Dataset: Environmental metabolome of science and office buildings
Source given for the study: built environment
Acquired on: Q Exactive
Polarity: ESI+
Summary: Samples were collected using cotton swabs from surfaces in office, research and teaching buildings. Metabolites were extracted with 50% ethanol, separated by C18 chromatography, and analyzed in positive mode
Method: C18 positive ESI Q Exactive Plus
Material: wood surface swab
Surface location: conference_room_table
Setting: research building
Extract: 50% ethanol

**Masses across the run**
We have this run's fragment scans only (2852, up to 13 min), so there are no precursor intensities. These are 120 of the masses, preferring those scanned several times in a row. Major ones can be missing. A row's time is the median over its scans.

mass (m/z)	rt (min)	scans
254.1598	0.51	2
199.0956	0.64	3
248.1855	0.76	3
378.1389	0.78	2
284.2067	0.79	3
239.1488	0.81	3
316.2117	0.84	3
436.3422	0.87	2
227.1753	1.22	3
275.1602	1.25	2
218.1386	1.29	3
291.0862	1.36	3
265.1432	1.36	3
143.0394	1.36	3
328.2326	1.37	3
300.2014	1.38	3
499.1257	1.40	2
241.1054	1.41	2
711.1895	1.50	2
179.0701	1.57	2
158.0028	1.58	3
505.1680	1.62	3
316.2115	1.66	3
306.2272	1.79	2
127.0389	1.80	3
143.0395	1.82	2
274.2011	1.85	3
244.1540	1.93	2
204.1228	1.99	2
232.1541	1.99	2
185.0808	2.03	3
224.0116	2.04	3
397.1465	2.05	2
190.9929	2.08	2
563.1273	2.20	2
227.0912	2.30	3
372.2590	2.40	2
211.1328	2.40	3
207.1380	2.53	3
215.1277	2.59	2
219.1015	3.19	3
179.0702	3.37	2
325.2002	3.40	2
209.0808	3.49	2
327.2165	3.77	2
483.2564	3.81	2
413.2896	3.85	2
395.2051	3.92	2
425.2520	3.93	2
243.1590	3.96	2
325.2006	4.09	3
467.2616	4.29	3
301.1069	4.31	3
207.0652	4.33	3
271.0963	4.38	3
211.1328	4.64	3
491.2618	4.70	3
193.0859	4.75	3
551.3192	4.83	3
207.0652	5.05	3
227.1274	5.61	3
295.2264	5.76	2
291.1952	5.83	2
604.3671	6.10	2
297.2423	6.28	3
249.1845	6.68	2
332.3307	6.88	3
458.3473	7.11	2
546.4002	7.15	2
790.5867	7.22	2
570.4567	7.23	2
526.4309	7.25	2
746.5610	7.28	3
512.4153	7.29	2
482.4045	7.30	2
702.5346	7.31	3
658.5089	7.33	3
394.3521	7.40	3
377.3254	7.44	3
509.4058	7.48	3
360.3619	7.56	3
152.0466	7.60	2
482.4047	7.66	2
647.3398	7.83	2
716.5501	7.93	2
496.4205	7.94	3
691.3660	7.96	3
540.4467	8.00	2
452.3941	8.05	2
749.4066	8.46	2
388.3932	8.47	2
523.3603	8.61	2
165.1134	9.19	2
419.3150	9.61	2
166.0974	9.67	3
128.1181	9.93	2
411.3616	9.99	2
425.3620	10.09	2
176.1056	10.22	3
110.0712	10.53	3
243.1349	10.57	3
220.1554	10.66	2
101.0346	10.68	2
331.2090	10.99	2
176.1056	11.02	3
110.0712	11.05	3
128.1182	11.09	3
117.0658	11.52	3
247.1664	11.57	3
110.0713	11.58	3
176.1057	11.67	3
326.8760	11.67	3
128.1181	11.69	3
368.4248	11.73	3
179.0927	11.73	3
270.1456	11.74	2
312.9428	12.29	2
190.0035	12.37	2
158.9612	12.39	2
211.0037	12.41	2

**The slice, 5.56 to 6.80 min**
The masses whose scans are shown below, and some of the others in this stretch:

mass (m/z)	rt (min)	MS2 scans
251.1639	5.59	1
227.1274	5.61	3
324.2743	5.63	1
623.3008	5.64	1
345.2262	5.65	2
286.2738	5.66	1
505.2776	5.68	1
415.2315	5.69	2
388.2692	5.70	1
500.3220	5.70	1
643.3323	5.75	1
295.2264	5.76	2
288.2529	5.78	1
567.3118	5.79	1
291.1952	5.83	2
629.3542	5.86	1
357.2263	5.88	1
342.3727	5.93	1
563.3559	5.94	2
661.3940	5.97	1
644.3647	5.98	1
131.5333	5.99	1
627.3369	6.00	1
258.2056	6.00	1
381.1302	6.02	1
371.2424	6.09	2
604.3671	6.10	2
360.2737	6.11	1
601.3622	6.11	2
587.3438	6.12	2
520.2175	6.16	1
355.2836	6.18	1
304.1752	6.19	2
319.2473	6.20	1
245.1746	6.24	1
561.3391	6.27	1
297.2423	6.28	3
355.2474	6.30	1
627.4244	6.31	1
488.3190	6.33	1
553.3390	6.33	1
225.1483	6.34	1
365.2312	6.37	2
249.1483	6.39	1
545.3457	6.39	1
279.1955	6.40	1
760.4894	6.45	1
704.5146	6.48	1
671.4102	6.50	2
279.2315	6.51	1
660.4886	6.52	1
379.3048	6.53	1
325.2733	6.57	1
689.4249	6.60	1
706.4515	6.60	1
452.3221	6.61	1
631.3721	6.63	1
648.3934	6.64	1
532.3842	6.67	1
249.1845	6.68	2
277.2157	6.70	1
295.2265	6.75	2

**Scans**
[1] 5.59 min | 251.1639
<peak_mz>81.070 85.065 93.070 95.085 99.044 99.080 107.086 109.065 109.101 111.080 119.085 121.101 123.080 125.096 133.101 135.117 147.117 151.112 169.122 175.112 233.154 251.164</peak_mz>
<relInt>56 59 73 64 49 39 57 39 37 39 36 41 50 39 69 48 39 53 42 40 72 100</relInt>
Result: C15H23O3+; most likely C15H22O3 as [M+H]+. No structure assigned. (p = 0.92).
Peak formulas, by exact mass: m/z 251.164 precursor; m/z 233.154 C15H21O2+ loss of H2O; m/z 175.112 C12H15O+ loss of C3H8O2; m/z 169.122 C10H17O2+ loss of C5H6O; m/z 151.112 C10H15O+ loss of C5H8O2; m/z 147.117 C11H15+ loss of C4H8O3; m/z 135.117 C10H15+ loss of C5H8O3; m/z 133.101 C10H13+ loss of C5H10O3; m/z 125.096 C8H13O+ loss of C7H10O2; m/z 123.080 C8H11O+ loss of C7H12O2; m/z 121.101 C9H13+ loss of C6H10O3; m/z 119.085 C9H11+ loss of C6H12O3; m/z 111.080 C7H11O+ loss of C8H12O2; m/z 109.101 C8H13+ loss of C7H10O3; m/z 109.065 C7H9O+ loss of C8H14O2; m/z 107.086 C8H11+ loss of C7H12O3; m/z 99.080 C6H11O+ loss of C9H12O2; m/z 99.044 C5H7O2+ loss of C10H16O; m/z 95.085 C7H11+ loss of C8H12O3; m/z 93.070 C7H9+ loss of C8H14O3; m/z 85.065 C5H9O+ loss of C10H14O2; m/z 81.070 C6H9+ loss of C9H14O3

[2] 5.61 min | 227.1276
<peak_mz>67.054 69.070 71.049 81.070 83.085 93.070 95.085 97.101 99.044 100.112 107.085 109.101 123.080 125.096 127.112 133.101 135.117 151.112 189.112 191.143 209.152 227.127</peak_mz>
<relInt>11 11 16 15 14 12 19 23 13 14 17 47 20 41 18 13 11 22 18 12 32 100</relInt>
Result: Composition C12H19O4+; not identified further. (p = 1.00).
Peak formulas, by exact mass: m/z 227.127 precursor; m/z 189.112 C9H17O4+ loss of C3H2; m/z 151.112 C10H15O+ loss of C2H4O3; m/z 135.117 C10H15+ loss of C2H4O4; m/z 133.101 C10H13+ loss of C2H6O4; m/z 127.112 C8H15O+ loss of C4H4O3; m/z 125.096 C8H13O+ loss of C4H6O3; m/z 123.080 C8H11O+ loss of C4H8O3; m/z 109.101 C8H13+ loss of C4H6O4; m/z 107.085 C8H11+ loss of C4H8O4; m/z 99.044 C5H7O2+ loss of C7H12O2; m/z 97.101 C7H13+ loss of C5H6O4; m/z 95.085 C7H11+ loss of C5H8O4; m/z 93.070 C7H9+ loss of C5H10O4; m/z 83.085 C6H11+ loss of C6H8O4; m/z 81.070 C6H9+ loss of C6H10O4; m/z 71.049 C4H7O+ loss of C8H12O3; m/z 69.070 C5H9+ loss of C7H10O4; m/z 67.054 C5H7+ loss of C7H12O4

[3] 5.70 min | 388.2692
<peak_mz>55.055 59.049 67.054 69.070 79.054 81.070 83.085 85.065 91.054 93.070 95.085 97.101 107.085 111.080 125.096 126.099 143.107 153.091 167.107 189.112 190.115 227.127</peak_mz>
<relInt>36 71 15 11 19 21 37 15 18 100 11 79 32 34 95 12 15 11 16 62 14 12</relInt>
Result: C20H38NO6+; most likely C20H34O6 as [M+NH4]+. No structure assigned. (p = 0.81).
Peak formulas, by exact mass: m/z 227.127 C12H19O4+ loss of C8H19NO2; m/z 189.112 C9H17O4+ loss of C11H21NO2; m/z 167.107 C10H15O2+; m/z 153.091 C9H13O2+; m/z 143.107 C8H15O2+; m/z 125.096 C8H13O+; m/z 111.080 C7H11O+; m/z 107.085 C8H11+; m/z 97.101 C7H13+; m/z 95.085 C7H11+; m/z 93.070 C7H9+; m/z 91.054 C7H7+; m/z 85.065 C5H9O+; m/z 83.085 C6H11+; m/z 81.070 C6H9+; m/z 79.054 C6H7+; m/z 69.070 C5H9+; m/z 67.054 C5H7+; m/z 59.049 C3H7O+; m/z 55.055 C4H7+

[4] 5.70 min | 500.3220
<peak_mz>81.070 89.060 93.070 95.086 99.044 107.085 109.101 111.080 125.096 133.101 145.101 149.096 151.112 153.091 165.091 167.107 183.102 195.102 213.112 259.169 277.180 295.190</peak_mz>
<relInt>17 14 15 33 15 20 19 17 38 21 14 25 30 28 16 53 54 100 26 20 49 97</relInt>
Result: C26H46NO8+; most likely C26H42O8 as [M+NH4]+. No structure assigned. (p = 0.94).
Peak formulas, by exact mass: m/z 295.190 C17H27O4+; m/z 277.180 C17H25O3+; m/z 259.169 C17H23O2+; m/z 213.112 C11H17O4+; m/z 195.102 C11H15O3+; m/z 183.102 C10H15O3+; m/z 167.107 C10H15O2+; m/z 165.091 C10H13O2+; m/z 153.091 C9H13O2+; m/z 151.112 C10H15O+; m/z 149.096 C10H13O+; m/z 145.101 C11H13+; m/z 133.101 C10H13+; m/z 125.096 C8H13O+; m/z 111.080 C7H11O+; m/z 109.101 C8H13+; m/z 107.085 C8H11+; m/z 99.044 C5H7O2+; m/z 95.086 C7H11+; m/z 93.070 C7H9+; m/z 89.060 C4H9O2+; m/z 81.070 C6H9+

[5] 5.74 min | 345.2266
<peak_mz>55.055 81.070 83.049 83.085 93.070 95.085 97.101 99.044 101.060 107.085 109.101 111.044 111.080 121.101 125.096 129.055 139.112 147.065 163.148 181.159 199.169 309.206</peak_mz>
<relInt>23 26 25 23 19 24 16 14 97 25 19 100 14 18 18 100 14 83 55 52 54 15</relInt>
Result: C18H33O6+; most likely C18H32O6 as [M+H]+. No structure assigned. (p = 0.97).
Chance of each structure for C18H32O6 [M+H]+: 12% O=C(O)CCCCCCCCCCCOC(=O)CCCCC(=O)O (in silico); 88% not listed
Peak formulas, by exact mass: m/z 309.206 C18H29O4+ loss of 2 H2O; m/z 199.169 C12H23O2+ loss of C6H10O4; m/z 181.159 C12H21O+ loss of C6H12O5; m/z 163.148 C12H19+ loss of C6H14O6; m/z 147.065 C6H11O4+ loss of C12H22O2; m/z 139.112 C9H15O+; m/z 129.055 C6H9O3+; m/z 125.096 C8H13O+; m/z 121.101 C9H13+; m/z 111.080 C7H11O+; m/z 111.044 C6H7O2+; m/z 109.101 C8H13+; m/z 107.085 C8H11+; m/z 101.060 C5H9O2+; m/z 99.044 C5H7O2+; m/z 97.101 C7H13+; m/z 95.085 C7H11+; m/z 93.070 C7H9+; m/z 83.085 C6H11+; m/z 83.049 C5H7O+; m/z 81.070 C6H9+; m/z 55.055 C4H7+

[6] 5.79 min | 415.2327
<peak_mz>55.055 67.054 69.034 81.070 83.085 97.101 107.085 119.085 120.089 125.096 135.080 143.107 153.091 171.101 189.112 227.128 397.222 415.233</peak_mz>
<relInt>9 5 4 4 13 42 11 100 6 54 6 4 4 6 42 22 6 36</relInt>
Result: Composition C21H35O8+; not identified further. (p = 0.94).
Peak formulas, by exact mass: m/z 415.233 precursor; m/z 397.222 C21H33O7+ loss of H2O; m/z 227.128 C12H19O4+ loss of C9H16O4; m/z 189.112 C9H17O4+; m/z 171.101 C9H15O3+; m/z 135.080 C9H11O+; m/z 125.096 C8H13O+; m/z 119.085 C9H11+; m/z 107.085 C8H11+; m/z 97.101 C7H13+; m/z 83.085 C6H11+; m/z 67.054 C5H7+; m/z 55.055 C4H7+

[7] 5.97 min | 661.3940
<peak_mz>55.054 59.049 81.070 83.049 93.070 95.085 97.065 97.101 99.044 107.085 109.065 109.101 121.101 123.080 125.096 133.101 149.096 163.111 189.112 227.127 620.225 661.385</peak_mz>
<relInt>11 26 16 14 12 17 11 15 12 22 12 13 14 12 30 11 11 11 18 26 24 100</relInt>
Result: Tentative formulas, best first: C37H57O10+ 0.75. Top candidate: [M+H]+ of C37H56O10. Assuming C37H57O10+: fragments: 227.127 C12H19O4+, 189.112 C9H17O4+, 163.111 C11H15O+, 149.096 C10H13O+, 133.101 C10H13+, 125.096 C8H13O+, 123.080 C8H11O+, 121.101 C9H13+, 109.101 C8H13+, 109.065 C7H9O+, 107.085 C8H11+, 99.044 C5H7O2+, 97.101 C7H13+, 97.065 C6H9O+, 95.085 C7H11+, 93.070 C7H9+, 83.049 C5H7O+, 81.070 C6H9+, 59.049 C3H7O+, 55.054 C4H7+. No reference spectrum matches.

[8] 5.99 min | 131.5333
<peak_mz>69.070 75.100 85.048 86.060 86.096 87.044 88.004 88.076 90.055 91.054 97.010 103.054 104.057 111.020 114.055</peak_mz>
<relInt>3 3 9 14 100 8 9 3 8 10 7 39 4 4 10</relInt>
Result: No confident formula. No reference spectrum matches.

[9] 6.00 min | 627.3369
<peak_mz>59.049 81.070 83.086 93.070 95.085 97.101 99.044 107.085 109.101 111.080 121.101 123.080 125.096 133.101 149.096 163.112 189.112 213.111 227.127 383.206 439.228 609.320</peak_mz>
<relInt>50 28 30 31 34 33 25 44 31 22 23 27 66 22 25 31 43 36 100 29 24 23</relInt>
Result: Tentative formulas, best first: C32H51O12+ 0.77. Assuming C32H51O12+: assigned ions: 383.206 C20H31O7+, 227.127 C12H19O4+, 213.111 C11H17O4+, 189.112 C9H17O4+, 163.112 C11H15O+, 149.096 C10H13O+, 133.101 C10H13+, 125.096 C8H13O+, 123.080 C8H11O+, 121.101 C9H13+, 111.080 C7H11O+, 109.101 C8H13+, 107.085 C8H11+, 99.044 C5H7O2+, 97.101 C7H13+, 95.085 C7H11+, 93.070 C7H9+, 83.086 C6H11+, 81.070 C6H9+, 59.049 C3H7O+. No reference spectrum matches.

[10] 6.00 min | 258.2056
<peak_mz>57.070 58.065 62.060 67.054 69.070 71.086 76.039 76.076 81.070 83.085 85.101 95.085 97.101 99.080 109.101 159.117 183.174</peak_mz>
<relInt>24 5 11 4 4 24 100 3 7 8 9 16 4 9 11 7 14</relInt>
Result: [M+H]+ of C14H27NO3. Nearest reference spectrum N-Lauroylglycine, CCCCCCCCCCCC(=O)NCC(=O)O; the fit is partial, so an isomer is as likely. Branching and double-bond position are not determined by this spectrum.
Peak formulas, by exact mass: m/z 109.101 C8H13+ loss of C6H15NO3; m/z 97.101 C7H13+ loss of C7H15NO3; m/z 95.085 C7H11+ loss of C7H17NO3; m/z 85.101 C6H13+ loss of C8H15NO3; m/z 83.085 C6H11+ loss of C8H17NO3; m/z 81.070 C6H9+ loss of C8H19NO3; m/z 76.039 C2H6NO2+ loss of C12H22O; m/z 71.086 C5H11+ loss of C9H17NO3; m/z 69.070 C5H9+ loss of C9H19NO3; m/z 67.054 C5H7+ loss of C9H21NO3; m/z 57.070 C4H9+

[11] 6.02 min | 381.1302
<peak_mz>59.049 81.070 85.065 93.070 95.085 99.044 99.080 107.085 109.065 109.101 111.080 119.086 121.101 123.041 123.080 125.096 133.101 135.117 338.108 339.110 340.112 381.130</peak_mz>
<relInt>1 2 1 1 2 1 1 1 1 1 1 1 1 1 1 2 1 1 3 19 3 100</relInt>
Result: Composition C20H22NaO6+; not identified further. This ion alone may not settle the call.

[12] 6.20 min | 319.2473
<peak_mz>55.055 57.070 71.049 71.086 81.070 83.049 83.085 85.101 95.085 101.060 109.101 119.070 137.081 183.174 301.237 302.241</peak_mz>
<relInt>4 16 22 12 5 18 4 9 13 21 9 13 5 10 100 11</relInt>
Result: C17H35O5+; most likely C17H34O5 as [M+H]+. No structure assigned. (p = 1.00). Class: Fatty Acyls.
Chance of each structure for C17H34O5 [M+H]+: 33% [3-hydroxy-2,2-bis(hydroxymethyl)propyl] dodecanoate, CCCCCCCCCCCC(=O)OCC(CO)(CO)CO; 67% not listed
Peak formulas, by exact mass: m/z 301.237 C17H33O4+ loss of H2O; m/z 183.174 C12H23O+ loss of C5H12O4; m/z 137.081 C5H13O4+ loss of C12H22O; m/z 119.070 C5H11O3+; m/z 109.101 C8H13+; m/z 101.060 C5H9O2+; m/z 95.085 C7H11+; m/z 85.101 C6H13+; m/z 83.085 C6H11+; m/z 83.049 C5H7O+; m/z 81.070 C6H9+; m/z 71.086 C5H11+; m/z 71.049 C4H7O+; m/z 57.070 C4H9+

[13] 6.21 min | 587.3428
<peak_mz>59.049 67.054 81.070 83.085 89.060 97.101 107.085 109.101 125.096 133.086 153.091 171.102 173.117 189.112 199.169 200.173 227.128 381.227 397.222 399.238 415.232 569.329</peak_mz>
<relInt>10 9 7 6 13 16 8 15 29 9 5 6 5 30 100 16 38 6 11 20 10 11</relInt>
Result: Composition C30H51O11+; not identified further. This ion alone may not settle the call. (p = 0.93).
Peak formulas, by exact mass: m/z 415.232 C21H35O8+ loss of C9H16O3; m/z 399.238 C21H35O7+ loss of C9H16O4; m/z 397.222 C21H33O7+ loss of C9H18O4; m/z 381.227 C21H33O6+; m/z 227.128 C12H19O4+; m/z 199.169 C12H23O2+; m/z 189.112 C9H17O4+; m/z 173.117 C9H17O3+; m/z 171.102 C9H15O3+; m/z 153.091 C9H13O2+; m/z 133.086 C6H13O3+; m/z 125.096 C8H13O+; m/z 109.101 C8H13+; m/z 107.085 C8H11+; m/z 97.101 C7H13+; m/z 89.060 C4H9O2+; m/z 83.085 C6H11+; m/z 81.070 C6H9+; m/z 67.054 C5H7+; m/z 59.049 C3H7O+

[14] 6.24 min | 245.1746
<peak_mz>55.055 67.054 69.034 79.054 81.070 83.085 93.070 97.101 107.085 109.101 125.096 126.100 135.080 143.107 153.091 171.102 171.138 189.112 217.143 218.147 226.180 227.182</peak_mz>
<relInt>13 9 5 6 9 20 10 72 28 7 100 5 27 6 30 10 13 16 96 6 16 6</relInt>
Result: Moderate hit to Diethyl azelate, CCOC(=O)CCCCCCCC(=O)OCC; C13H24O4 as [M+H]+. The formula is firmer than the structure.
Peak formulas, by exact mass: m/z 217.143 C11H21O4+ loss of C2H4; m/z 171.138 C10H19O2+ loss of C3H6O2; m/z 171.102 C9H15O3+ loss of C4H10O; m/z 143.107 C8H15O2+ loss of C5H10O2; m/z 125.096 C8H13O+ loss of C5H12O3; m/z 109.101 C8H13+ loss of C5H12O4; m/z 107.085 C8H11+; m/z 97.101 C7H13+ loss of C6H12O4; m/z 93.070 C7H9+; m/z 83.085 C6H11+ loss of C7H14O4; m/z 81.070 C6H9+ loss of C7H16O4

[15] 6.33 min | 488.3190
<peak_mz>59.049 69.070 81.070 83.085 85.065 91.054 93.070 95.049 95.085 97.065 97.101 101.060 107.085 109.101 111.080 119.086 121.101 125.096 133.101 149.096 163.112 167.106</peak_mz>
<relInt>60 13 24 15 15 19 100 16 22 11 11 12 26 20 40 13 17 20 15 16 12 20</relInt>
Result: Tentative formulas, best first: C29H46NO3S+ 0.63; C23H47NNaO8+ 0.08. Top candidate: [M+H]+ of C29H45NO3S. Assuming C29H46NO3S+: assigned product ions: 167.106 C10H15O2+, 163.112 C11H15O+, 149.096 C10H13O+, 133.101 C10H13+, 125.096 C8H13O+, 121.101 C9H13+, 119.086 C9H11+, 111.080 C7H11O+, 109.101 C8H13+, 107.085 C8H11+, 101.060 C5H9O2+, 97.101 C7H13+, 97.065 C6H9O+, 95.085 C7H11+, 95.049 C6H7O+, 93.070 C7H9+, 91.054 C7H7+, 85.065 C5H9O+, 83.085 C6H11+, 81.070 C6H9+, 69.070 C5H9+, 59.049 C3H7O+. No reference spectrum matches.

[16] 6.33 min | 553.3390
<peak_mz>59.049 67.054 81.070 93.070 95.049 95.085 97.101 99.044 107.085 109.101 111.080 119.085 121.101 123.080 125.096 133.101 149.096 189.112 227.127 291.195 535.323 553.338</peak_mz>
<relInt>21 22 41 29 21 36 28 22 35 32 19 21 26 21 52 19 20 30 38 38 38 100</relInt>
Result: By mass alone: 149.096 C10H13O+, 133.101 C10H13+, 125.096 C8H13O+, 123.080 C8H11O+, 121.101 C9H13+, 119.085 C9H11+, 111.080 C7H11O+, 109.101 C8H13+, 107.085 C8H11+, 99.044 C5H7O2+, 97.101 C7H13+, 95.085 C7H11+, 95.049 C6H7O+, 93.070 C7H9+, 81.070 C6H9+, 67.054 C5H7+, 59.049 C3H7O+. No confident formula. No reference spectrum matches.

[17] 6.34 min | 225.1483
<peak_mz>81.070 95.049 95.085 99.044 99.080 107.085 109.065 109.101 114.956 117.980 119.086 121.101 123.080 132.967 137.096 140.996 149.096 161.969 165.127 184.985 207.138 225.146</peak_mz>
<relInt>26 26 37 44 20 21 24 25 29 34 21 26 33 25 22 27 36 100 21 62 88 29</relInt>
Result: Composition C13H21O3+; not identified further. (p = 0.97).
Peak formulas, by exact mass: m/z 207.138 C13H19O2+ loss of H2O; m/z 165.127 C11H17O+ loss of C2H4O2; m/z 149.096 C10H13O+ loss of C3H8O2; m/z 137.096 C9H13O+ loss of C4H8O2; m/z 123.080 C8H11O+ loss of C5H10O2; m/z 121.101 C9H13+ loss of C4H8O3; m/z 119.086 C9H11+ loss of C4H10O3; m/z 109.101 C8H13+ loss of C5H8O3; m/z 109.065 C7H9O+ loss of C6H12O2; m/z 107.085 C8H11+ loss of C5H10O3; m/z 99.080 C6H11O+ loss of C7H10O2; m/z 99.044 C5H7O2+ loss of C8H14O; m/z 95.085 C7H11+ loss of C6H10O3; m/z 95.049 C6H7O+ loss of C7H14O2; m/z 81.070 C6H9+ loss of C7H12O3

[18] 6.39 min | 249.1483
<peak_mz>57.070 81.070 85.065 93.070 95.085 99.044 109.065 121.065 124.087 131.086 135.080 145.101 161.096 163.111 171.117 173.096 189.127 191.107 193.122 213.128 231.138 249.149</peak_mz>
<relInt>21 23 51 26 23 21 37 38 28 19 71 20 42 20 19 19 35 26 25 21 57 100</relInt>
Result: Composition C15H21O3+; not identified further. (p = 1.00).
Peak formulas, by exact mass: m/z 249.149 precursor; m/z 231.138 C15H19O2+ loss of H2O; m/z 213.128 C15H17O+ loss of 2 H2O; m/z 193.122 C12H17O2+ loss of C3H4O; m/z 191.107 C12H15O2+ loss of C3H6O; m/z 189.127 C13H17O+ loss of C2H4O2; m/z 173.096 C12H13O+ loss of C3H8O2; m/z 171.117 C13H15+ loss of C2H6O3; m/z 163.111 C11H15O+ loss of C4H6O2; m/z 161.096 C11H13O+ loss of C4H8O2; m/z 145.101 C11H13+ loss of C4H8O3; m/z 135.080 C9H11O+ loss of C6H10O2; m/z 131.086 C10H11+ loss of C5H10O3; m/z 121.065 C8H9O+ loss of C7H12O2; m/z 109.065 C7H9O+ loss of C8H12O2; m/z 99.044 C5H7O2+ loss of C10H14O; m/z 95.085 C7H11+ loss of C8H10O3; m/z 93.070 C7H9+ loss of C8H12O3; m/z 85.065 C5H9O+ loss of C10H12O2; m/z 81.070 C6H9+ loss of C9H12O3; m/z 57.070 C4H9+ loss of C11H12O3

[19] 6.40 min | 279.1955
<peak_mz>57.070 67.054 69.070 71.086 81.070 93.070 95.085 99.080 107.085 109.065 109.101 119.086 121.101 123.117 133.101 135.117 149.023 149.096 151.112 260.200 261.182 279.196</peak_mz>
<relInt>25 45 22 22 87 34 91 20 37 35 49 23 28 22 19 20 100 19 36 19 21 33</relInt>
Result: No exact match. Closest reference: FA 17:2;O ([M+H-H2O]+ 265.2162), shifted by +13.9793 (+O -H2). Ion formula C17H27O3+. The scaffold is a hypothesis.
Peak formulas, by exact mass: m/z 279.196 precursor; m/z 151.112 C10H15O+ loss of C7H12O2; m/z 149.096 C10H13O+ loss of C7H14O2; m/z 135.117 C10H15+ loss of C7H12O3; m/z 133.101 C10H13+ loss of C7H14O3; m/z 123.117 C9H15+ loss of C8H12O3; m/z 121.101 C9H13+ loss of C8H14O3; m/z 119.086 C9H11+ loss of C8H16O3; m/z 109.101 C8H13+ loss of C9H14O3; m/z 109.065 C7H9O+ loss of C10H18O2; m/z 107.085 C8H11+ loss of C9H16O3; m/z 99.080 C6H11O+ loss of C11H16O2; m/z 95.085 C7H11+ loss of C10H16O3; m/z 93.070 C7H9+ loss of C10H18O3; m/z 81.070 C6H9+ loss of C11H18O3; m/z 71.086 C5H11+; m/z 69.070 C5H9+; m/z 67.054 C5H7+; m/z 57.070 C4H9+

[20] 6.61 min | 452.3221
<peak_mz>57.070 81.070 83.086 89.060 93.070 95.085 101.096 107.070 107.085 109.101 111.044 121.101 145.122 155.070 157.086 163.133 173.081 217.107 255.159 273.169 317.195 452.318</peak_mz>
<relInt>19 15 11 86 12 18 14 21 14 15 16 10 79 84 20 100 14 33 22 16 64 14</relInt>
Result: [M+NH4]+ of C22H42O8: Bis[2-(2-butoxyethoxy)ethyl] hexandioate, CCCCOCCOCCOC(=O)CCCCC(=O)OCCOCCOCCCC, or an isomer much like it. (p = 0.91).
Chance of each structure for C22H42O8 [M+NH4]+: 46% Bis[2-(2-butoxyethoxy)ethyl] hexandioate, CCCCOCCOCCOC(=O)CCCCC(=O)OCCOCCOCCCC; 3% bis[2-(2-butoxyethoxy)ethyl] 2-propylpropanedioate, CCCCOCCOCCOC(=O)C(CCC)C(=O)OCCOCCOCCCC; 51% not listed
Peak formulas, by exact mass: m/z 452.318 precursor; m/z 217.107 C10H17O5+; m/z 173.081 C8H13O4+; m/z 163.133 C8H19O3+; m/z 157.086 C8H13O3+; m/z 155.070 C8H11O3+; m/z 145.122 C8H17O2+; m/z 121.101 C9H13+; m/z 111.044 C6H7O2+; m/z 109.101 C8H13+; m/z 107.085 C8H11+; m/z 107.070 C4H11O3+; m/z 101.096 C6H13O+; m/z 95.085 C7H11+; m/z 93.070 C7H9+; m/z 89.060 C4H9O2+; m/z 83.086 C6H11+; m/z 81.070 C6H9+; m/z 57.070 C4H9+

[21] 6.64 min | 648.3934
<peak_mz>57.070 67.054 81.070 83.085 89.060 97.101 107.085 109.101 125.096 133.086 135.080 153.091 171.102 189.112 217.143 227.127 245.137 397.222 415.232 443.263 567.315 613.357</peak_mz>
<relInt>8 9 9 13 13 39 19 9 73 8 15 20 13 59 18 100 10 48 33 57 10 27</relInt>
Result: C32H58NO12+; most likely C32H54O12 as [M+NH4]+. No structure assigned. (p = 0.90).
Peak formulas, by exact mass: m/z 613.357 C32H53O11+ loss of H2O + NH3; m/z 567.315 C30H47O10+; m/z 443.263 C23H39O8+; m/z 415.232 C21H35O8+; m/z 397.222 C21H33O7+; m/z 245.137 C12H21O5+; m/z 227.127 C12H19O4+; m/z 217.143 C11H21O4+; m/z 189.112 C9H17O4+; m/z 171.102 C9H15O3+; m/z 153.091 C9H13O2+; m/z 135.080 C9H11O+; m/z 133.086 C6H13O3+; m/z 125.096 C8H13O+; m/z 109.101 C8H13+; m/z 107.085 C8H11+; m/z 97.101 C7H13+; m/z 89.060 C4H9O2+; m/z 83.085 C6H11+; m/z 81.070 C6H9+; m/z 67.054 C5H7+; m/z 57.070 C4H9+

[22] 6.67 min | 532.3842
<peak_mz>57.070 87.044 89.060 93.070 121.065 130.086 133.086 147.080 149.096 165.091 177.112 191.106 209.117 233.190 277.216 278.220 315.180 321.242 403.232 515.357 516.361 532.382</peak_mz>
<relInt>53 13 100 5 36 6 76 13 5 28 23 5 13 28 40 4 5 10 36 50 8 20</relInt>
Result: Composition C28H54NO8+; not identified further. (p = 0.99).
Peak formulas, by exact mass: m/z 532.382 precursor; m/z 515.357 C28H51O8+ loss of NH3; m/z 403.232 C20H35O8+ loss of C8H19N; m/z 315.180 C16H27O6+; m/z 277.216 C18H29O2+; m/z 233.190 C16H25O+; m/z 209.117 C12H17O3+; m/z 191.106 C12H15O2+; m/z 165.091 C10H13O2+; m/z 149.096 C10H13O+; m/z 147.080 C10H11O+; m/z 121.065 C8H9O+; m/z 93.070 C7H9+; m/z 87.044 C4H7O2+; m/z 57.070 C4H9+

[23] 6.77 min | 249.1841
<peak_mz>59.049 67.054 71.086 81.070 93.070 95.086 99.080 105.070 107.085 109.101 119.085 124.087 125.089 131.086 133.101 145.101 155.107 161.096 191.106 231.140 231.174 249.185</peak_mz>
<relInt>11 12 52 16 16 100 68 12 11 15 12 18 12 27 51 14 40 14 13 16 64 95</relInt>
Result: C16H25O2+; most likely C16H24O2 as [M+H]+. No structure assigned. (p = 0.80).
Peak formulas, by exact mass: m/z 249.185 precursor; m/z 231.174 C16H23O+ loss of H2O; m/z 191.106 C12H15O2+ loss of C4H10; m/z 161.096 C11H13O+ loss of C5H12O; m/z 155.107 C9H15O2+ loss of C7H10; m/z 145.101 C11H13+ loss of C5H12O2; m/z 133.101 C10H13+ loss of C6H12O2; m/z 131.086 C10H11+ loss of C6H14O2; m/z 119.085 C9H11+ loss of C7H14O2; m/z 109.101 C8H13+ loss of C8H12O2; m/z 107.085 C8H11+ loss of C8H14O2; m/z 105.070 C8H9+ loss of C8H16O2; m/z 99.080 C6H11O+ loss of C10H14O; m/z 95.086 C7H11+ loss of C9H14O2; m/z 93.070 C7H9+ loss of C9H16O2; m/z 81.070 C6H9+ loss of C10H16O2; m/z 71.086 C5H11+ loss of C11H14O2; m/z 67.054 C5H7+ loss of C11H18O2; m/z 59.049 C3H7O+ loss of C13H18O

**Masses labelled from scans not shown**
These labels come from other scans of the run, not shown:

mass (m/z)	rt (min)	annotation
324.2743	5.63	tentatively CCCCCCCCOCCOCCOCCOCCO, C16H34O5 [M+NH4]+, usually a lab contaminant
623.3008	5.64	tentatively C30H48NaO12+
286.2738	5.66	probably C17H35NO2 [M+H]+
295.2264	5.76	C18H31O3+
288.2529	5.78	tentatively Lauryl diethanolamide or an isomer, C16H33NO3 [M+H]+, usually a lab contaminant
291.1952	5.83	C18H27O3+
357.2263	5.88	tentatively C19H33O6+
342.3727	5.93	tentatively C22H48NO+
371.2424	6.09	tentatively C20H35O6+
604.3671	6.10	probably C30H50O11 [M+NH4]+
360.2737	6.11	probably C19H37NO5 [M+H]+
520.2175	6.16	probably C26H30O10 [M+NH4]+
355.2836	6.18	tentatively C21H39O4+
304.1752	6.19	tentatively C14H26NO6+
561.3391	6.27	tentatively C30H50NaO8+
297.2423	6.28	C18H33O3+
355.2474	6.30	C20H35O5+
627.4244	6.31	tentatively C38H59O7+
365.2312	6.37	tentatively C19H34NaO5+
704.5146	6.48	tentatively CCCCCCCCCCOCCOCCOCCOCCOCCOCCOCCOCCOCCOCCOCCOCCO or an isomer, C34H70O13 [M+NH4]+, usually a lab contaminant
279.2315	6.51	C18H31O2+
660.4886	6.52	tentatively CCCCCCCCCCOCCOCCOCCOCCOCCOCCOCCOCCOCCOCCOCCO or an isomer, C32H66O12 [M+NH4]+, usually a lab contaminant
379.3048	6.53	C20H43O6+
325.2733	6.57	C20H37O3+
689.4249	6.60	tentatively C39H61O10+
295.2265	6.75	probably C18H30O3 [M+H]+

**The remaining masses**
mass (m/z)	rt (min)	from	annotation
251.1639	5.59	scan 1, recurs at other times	probably C15H22O3 [M+H]+ (perhaps background, or a peak's tail)
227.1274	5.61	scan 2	C12H19O4+
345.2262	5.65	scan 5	probably C18H32O6 [M+H]+
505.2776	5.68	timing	probably [M+Na]+ of the molecule that gives 500.3220 (C26H42O8)
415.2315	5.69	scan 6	C21H35O8+
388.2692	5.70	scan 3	probably C20H34O6 [M+NH4]+
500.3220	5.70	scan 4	probably C26H42O8 [M+NH4]+
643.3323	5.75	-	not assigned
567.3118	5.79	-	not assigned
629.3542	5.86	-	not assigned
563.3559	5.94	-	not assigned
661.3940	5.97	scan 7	not assigned
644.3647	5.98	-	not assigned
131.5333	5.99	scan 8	not assigned
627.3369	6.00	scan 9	not assigned
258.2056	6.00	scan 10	tentatively N-Lauroylglycine or an isomer, C14H27NO3 [M+H]+
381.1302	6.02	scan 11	probably C20H22NaO6+
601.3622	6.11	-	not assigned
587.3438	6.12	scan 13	probably C30H51O11+
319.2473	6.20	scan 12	probably C17H34O5 [M+H]+
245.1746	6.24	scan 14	tentatively Diethyl azelate or an isomer, C13H24O4 [M+H]+, usually a lab contaminant
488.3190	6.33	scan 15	not assigned
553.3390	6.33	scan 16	not assigned
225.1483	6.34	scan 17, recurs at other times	C13H21O3+ (perhaps background, or a peak's tail)
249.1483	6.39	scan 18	C15H21O3+
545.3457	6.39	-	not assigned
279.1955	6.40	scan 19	C17H27O3+
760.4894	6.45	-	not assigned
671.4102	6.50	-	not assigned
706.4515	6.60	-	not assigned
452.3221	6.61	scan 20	Bis[2-(2-butoxyethoxy)ethyl] hexandioate or an isomer, C22H42O8 [M+NH4]+, usually a lab contaminant
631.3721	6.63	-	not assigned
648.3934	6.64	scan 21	probably C32H54O12 [M+NH4]+
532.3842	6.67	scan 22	C28H54NO8+
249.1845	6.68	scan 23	probably C16H24O2 [M+H]+
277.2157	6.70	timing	probably [M+H-H2O]+ of the molecule that gives 295.2265 (C18H30O3)

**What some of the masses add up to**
- At 5.70 min, 2 masses probably come from one molecule, C26H42O8: 500.3220 [M+NH4]+ and 505.2776 [M+Na]+.
- At 6.75 min, 2 masses probably come from one molecule, C18H30O3: 295.2265 [M+H]+ and 277.2157 [M+H-H2O]+.